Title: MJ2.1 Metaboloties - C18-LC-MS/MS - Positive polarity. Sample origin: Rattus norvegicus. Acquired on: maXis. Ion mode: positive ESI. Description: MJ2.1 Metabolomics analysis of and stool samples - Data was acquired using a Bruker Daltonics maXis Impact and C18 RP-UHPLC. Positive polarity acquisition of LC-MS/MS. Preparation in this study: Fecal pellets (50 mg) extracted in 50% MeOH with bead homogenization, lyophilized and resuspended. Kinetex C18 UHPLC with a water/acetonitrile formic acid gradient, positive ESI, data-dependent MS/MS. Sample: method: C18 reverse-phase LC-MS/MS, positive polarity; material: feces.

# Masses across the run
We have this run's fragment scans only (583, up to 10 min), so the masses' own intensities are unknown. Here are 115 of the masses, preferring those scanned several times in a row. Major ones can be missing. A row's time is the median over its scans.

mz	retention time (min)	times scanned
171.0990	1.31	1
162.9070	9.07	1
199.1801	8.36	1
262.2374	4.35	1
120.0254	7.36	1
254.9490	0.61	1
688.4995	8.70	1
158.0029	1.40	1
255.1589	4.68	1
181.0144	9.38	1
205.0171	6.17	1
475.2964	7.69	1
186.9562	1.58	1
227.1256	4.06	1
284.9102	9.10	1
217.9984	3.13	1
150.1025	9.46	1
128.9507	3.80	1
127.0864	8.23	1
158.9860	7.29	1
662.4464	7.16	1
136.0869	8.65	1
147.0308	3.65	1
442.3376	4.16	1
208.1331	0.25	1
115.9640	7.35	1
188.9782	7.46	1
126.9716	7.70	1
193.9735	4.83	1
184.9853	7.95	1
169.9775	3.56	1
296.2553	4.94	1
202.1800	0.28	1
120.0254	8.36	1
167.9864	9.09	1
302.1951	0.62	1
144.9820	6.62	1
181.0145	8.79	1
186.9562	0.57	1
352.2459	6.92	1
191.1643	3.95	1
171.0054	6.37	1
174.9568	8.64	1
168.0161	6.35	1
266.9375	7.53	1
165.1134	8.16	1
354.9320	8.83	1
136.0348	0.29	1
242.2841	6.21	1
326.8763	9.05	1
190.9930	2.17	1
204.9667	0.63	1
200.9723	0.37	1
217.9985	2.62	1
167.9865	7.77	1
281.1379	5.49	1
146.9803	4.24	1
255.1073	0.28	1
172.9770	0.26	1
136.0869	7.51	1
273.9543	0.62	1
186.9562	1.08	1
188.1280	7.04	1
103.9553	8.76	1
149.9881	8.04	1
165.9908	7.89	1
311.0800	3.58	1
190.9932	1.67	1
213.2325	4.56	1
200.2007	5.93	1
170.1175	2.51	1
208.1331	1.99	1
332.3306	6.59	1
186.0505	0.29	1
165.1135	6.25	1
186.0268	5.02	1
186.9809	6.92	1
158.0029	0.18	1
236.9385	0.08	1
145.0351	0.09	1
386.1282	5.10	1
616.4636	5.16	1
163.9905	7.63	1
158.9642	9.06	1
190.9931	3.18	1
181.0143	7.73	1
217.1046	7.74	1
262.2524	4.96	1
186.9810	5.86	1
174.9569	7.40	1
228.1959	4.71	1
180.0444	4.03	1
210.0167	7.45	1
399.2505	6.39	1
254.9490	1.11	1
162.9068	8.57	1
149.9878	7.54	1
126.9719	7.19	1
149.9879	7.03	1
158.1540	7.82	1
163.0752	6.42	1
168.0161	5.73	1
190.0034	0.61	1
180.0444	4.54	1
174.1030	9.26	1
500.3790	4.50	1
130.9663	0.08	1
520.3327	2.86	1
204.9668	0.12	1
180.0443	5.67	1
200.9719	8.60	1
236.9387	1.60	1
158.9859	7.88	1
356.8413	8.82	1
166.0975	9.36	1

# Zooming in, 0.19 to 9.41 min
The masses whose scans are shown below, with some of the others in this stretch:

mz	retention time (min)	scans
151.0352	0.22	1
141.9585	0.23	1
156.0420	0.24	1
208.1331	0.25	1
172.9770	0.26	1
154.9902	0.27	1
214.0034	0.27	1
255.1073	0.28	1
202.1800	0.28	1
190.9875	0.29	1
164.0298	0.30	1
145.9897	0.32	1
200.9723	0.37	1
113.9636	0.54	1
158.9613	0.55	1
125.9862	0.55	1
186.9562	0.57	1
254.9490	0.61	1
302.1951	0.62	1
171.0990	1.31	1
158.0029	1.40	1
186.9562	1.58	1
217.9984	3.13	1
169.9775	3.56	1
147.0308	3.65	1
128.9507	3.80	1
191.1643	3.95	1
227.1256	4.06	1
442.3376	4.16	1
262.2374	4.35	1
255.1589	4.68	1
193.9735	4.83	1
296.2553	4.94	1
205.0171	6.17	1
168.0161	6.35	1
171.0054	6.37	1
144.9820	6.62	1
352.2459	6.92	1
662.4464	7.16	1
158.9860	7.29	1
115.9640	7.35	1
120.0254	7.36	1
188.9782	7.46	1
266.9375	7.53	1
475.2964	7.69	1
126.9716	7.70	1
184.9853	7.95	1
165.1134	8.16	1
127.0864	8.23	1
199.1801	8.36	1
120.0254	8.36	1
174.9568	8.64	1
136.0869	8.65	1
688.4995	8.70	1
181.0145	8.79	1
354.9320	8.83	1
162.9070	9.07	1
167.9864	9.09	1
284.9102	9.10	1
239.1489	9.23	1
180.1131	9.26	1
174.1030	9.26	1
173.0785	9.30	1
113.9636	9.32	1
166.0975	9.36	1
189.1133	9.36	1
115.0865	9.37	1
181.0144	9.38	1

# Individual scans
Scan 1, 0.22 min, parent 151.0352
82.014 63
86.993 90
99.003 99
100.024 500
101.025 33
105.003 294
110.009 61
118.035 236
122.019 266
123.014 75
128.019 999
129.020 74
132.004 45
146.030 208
Reads as magnesium adduct ion (MgC5H7N2O2+). Confidence 0.69.

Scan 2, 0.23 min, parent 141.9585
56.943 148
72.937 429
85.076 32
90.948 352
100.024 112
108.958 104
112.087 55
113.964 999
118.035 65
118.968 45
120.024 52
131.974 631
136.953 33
Likely inorganic or metal-containing ion. Confidence 0.80.

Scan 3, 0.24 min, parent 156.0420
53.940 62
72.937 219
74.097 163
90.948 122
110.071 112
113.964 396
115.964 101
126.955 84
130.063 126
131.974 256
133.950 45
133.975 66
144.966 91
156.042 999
Ion formula probably C3H11NO4P+. This spectrum alone may not be enough to confirm it. Some main peaks are unassigned, so the spectrum may be mixed.

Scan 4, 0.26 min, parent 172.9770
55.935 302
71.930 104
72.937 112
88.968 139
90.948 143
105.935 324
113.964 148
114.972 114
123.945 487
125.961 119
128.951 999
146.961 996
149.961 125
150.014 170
Likely inorganic or metal-containing ion. Confidence 0.80.

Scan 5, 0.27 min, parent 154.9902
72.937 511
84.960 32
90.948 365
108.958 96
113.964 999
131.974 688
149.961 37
Likely inorganic or metal-containing ion. Confidence 0.80.

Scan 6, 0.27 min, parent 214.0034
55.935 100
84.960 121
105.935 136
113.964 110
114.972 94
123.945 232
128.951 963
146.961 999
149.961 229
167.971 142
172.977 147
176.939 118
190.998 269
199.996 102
Likely inorganic or metal-containing ion. Confidence 0.80.

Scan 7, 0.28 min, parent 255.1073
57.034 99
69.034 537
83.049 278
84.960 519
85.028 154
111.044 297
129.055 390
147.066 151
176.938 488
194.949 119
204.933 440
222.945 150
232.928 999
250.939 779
Ion C9H19O8+, likely [M+H]+ of C9H18O8; structure open. Some main peaks are unassigned, so the spectrum may be mixed.

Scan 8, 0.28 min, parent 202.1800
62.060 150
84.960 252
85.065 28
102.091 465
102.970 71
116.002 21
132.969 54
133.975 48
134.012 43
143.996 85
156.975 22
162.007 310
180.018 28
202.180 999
[M+H]+ of C11H23NO2; best candidate, uncertain: 4-Hydroxy-1-(2-hydroxyethyl)-2,2,6,6-tetramethylpiperidine, CC1(C)CC(O)CC(C)(C)N1CCO.

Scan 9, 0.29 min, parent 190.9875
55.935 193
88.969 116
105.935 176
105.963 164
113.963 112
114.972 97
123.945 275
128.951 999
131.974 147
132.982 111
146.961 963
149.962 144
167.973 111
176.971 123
Likely inorganic or metal-containing ion. Confidence 0.80.

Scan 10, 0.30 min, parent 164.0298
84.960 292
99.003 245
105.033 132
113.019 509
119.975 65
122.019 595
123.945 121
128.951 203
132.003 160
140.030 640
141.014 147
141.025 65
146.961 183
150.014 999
Losses from the precursor: CH4O to 132.003, C2H2O to 122.019.

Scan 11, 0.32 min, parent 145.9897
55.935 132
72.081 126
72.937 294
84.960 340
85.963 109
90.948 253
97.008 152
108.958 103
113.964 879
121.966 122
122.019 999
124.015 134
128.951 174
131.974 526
Likely inorganic or metal-containing ion. Confidence 0.80.

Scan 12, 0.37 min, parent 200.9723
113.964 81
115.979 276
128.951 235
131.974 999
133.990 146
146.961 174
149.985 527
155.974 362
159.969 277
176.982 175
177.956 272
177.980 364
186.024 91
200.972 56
Likely inorganic or metal-containing ion. Confidence 0.80.

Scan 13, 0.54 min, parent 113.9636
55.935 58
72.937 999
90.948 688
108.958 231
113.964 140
Reads as iron adduct ion (FeC2H4NO+). Confidence 0.97.

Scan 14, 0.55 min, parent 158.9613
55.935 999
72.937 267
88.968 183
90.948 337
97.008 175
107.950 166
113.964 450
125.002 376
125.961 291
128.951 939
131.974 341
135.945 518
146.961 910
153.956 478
Likely salt cluster ion. Confidence 0.80.

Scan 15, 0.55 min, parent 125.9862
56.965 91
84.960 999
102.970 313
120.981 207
Reads as calcium adduct ion (CaC3H4NO2+). Confidence 0.65.

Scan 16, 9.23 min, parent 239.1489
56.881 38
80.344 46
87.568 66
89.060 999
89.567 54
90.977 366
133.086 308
[M+H]+ of C10H22O6, probably pentaethylene glycol, OCCOCCOCCOCCOCCO. Confidence 0.88. Likely class: Organooxygen compounds.
Peaks:
133.086 C6H13O3+
89.060 C4H9O2+
Possible structures for C10H22O6 [M+H]+ (probability):
pentaethylene glycol, OCCOCCOCCOCCOCCO (0.88)
none of these (0.12)

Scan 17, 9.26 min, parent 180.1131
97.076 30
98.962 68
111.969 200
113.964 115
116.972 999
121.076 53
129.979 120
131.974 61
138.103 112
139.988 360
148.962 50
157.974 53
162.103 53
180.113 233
Ion formula probably C9H14N3O+. This ion alone may not settle the call. Some main peaks are unassigned, so the spectrum may be mixed.

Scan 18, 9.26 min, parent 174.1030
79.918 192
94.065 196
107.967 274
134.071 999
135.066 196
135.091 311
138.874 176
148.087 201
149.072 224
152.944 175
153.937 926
Ion formula probably C10H12N3+. A better scan would help confirm this. Some main peaks are unassigned, so the spectrum may be mixed.

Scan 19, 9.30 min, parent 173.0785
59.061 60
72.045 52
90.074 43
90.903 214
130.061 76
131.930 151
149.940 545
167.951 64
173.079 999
Likely inorganic or metal-containing ion. A better scan would help confirm this. Confidence 0.78.

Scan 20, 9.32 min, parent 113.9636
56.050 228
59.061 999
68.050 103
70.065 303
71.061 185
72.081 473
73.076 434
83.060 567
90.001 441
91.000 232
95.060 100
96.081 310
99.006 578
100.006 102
Unassigned.

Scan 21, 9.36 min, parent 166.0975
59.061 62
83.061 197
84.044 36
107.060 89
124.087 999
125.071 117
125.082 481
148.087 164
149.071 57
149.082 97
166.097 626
Ion C8H12N3O+, likely [M+H]+ of C8H11N3O; structure open. Confidence 0.89.
Peaks:
166.097 C8H12N3O+ precursor
149.071 C8H9N2O+
148.087 C8H10N3+
125.071 C6H9N2O+
124.087 C6H10N3+
107.060 C6H7N2+
83.061 C4H7N2+
59.061 C2H7N2+
Possible structures for C8H11N3O [M+H]+ (probability):
N-(2,5-dimethylpyrimidin-4-yl)acetamide, CC(=O)Nc1nc(C)ncc1C (in silico) (0.09)
CC(=O)Nc1cnc(C)nc1C (in silico) (0.04)
CC(=O)Nc1nc(C)cnc1C (in silico) (0.04)
none of these (0.83)

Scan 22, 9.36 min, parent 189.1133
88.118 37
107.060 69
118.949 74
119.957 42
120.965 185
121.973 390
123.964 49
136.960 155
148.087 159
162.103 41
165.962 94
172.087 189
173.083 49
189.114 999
Likely inorganic or metal-containing ion. Confidence 0.80.

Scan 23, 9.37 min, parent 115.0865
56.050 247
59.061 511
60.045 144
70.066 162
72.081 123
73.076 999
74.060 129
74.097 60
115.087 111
Ion C5H11N2O+, likely [M+H]+ of C5H10N2O; structure open. Confidence 0.89.
Peaks:
115.087 C5H11N2O+ precursor
74.060 C3H8NO+
73.076 C3H9N2+
72.081 C4H10N+
70.066 C4H8N+
60.045 C2H6NO+
59.061 C2H7N2+
56.050 C3H6N+
Possible structures for C5H10N2O [M+H]+ (probability):
N-(1-aminopropylidene)acetamide, CCC(N)=NC(C)=O (0.08)
N-ethanimidoyl-N-methylacetamide, CC(=N)N(C)C(C)=O (0.05)
none of these (0.87)

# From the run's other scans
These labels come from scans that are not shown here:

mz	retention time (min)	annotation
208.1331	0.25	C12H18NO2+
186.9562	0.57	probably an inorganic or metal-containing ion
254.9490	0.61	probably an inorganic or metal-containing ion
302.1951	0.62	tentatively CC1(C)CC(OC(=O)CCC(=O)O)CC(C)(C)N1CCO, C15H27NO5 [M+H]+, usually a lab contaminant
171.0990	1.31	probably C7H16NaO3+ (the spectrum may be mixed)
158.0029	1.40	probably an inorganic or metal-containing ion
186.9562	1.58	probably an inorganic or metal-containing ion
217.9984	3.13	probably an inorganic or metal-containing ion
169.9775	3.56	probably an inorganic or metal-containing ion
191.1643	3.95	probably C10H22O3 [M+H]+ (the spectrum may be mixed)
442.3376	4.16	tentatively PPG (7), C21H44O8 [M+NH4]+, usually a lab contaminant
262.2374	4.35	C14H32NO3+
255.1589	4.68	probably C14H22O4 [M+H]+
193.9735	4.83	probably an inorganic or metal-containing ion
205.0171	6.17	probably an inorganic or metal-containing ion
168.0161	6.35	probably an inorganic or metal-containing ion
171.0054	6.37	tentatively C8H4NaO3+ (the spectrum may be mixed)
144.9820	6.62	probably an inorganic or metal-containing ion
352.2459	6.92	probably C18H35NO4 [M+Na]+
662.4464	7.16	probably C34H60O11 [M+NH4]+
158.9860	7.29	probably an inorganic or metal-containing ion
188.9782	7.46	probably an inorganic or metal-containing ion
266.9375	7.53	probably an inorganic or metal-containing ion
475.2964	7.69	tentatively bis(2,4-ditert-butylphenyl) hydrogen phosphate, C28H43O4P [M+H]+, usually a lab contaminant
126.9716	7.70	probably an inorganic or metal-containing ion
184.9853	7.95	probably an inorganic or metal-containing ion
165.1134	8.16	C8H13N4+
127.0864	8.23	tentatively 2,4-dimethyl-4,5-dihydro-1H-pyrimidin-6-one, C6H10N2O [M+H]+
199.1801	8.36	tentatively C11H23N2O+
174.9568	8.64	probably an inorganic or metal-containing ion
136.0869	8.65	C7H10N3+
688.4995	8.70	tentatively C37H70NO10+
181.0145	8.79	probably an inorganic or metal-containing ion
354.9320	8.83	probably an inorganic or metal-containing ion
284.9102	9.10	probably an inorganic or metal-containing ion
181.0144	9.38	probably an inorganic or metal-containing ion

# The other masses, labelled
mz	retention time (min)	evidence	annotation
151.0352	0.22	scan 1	probably a magnesium adduct ion
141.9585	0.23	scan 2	probably an inorganic or metal-containing ion
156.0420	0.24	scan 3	tentatively C3H11NO4P+ (the spectrum may be mixed)
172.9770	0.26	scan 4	probably an inorganic or metal-containing ion
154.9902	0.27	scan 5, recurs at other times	probably an inorganic or metal-containing ion (perhaps background, or a peak's tail)
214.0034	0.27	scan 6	probably an inorganic or metal-containing ion
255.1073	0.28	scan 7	probably C9H18O8 [M+H]+ (the spectrum may be mixed)
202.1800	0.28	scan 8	tentatively 4-Hydroxy-1-(2-hydroxyethyl)-2,2,6,6-tetramethylpiperidine, C11H23NO2 [M+H]+, usually a lab contaminant
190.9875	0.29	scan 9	probably an inorganic or metal-containing ion
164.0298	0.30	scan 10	unlabelled
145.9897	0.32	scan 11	probably an inorganic or metal-containing ion
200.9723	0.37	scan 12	probably an inorganic or metal-containing ion
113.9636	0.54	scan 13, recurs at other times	probably an iron adduct ion (perhaps background, or a peak's tail)
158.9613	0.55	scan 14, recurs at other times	probably a salt cluster ion (perhaps background, or a peak's tail)
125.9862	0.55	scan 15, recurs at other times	probably a calcium adduct ion (perhaps background, or a peak's tail)
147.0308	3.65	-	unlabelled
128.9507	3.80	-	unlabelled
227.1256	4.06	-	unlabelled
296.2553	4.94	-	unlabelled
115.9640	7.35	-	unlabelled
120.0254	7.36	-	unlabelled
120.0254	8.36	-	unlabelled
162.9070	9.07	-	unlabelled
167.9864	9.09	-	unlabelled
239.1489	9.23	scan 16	likely pentaethylene glycol, C10H22O6 [M+H]+, usually a lab contaminant
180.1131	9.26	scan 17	tentatively C9H14N3O+ (the spectrum may be mixed)
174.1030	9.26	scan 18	tentatively C10H12N3+ (the spectrum may be mixed)
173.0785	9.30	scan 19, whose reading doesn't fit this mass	unlabelled
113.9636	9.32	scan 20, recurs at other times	unlabelled (perhaps background, or a peak's tail)
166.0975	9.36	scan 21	probably C8H11N3O [M+H]+
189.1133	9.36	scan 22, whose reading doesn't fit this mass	unlabelled
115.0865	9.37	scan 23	probably C5H10N2O [M+H]+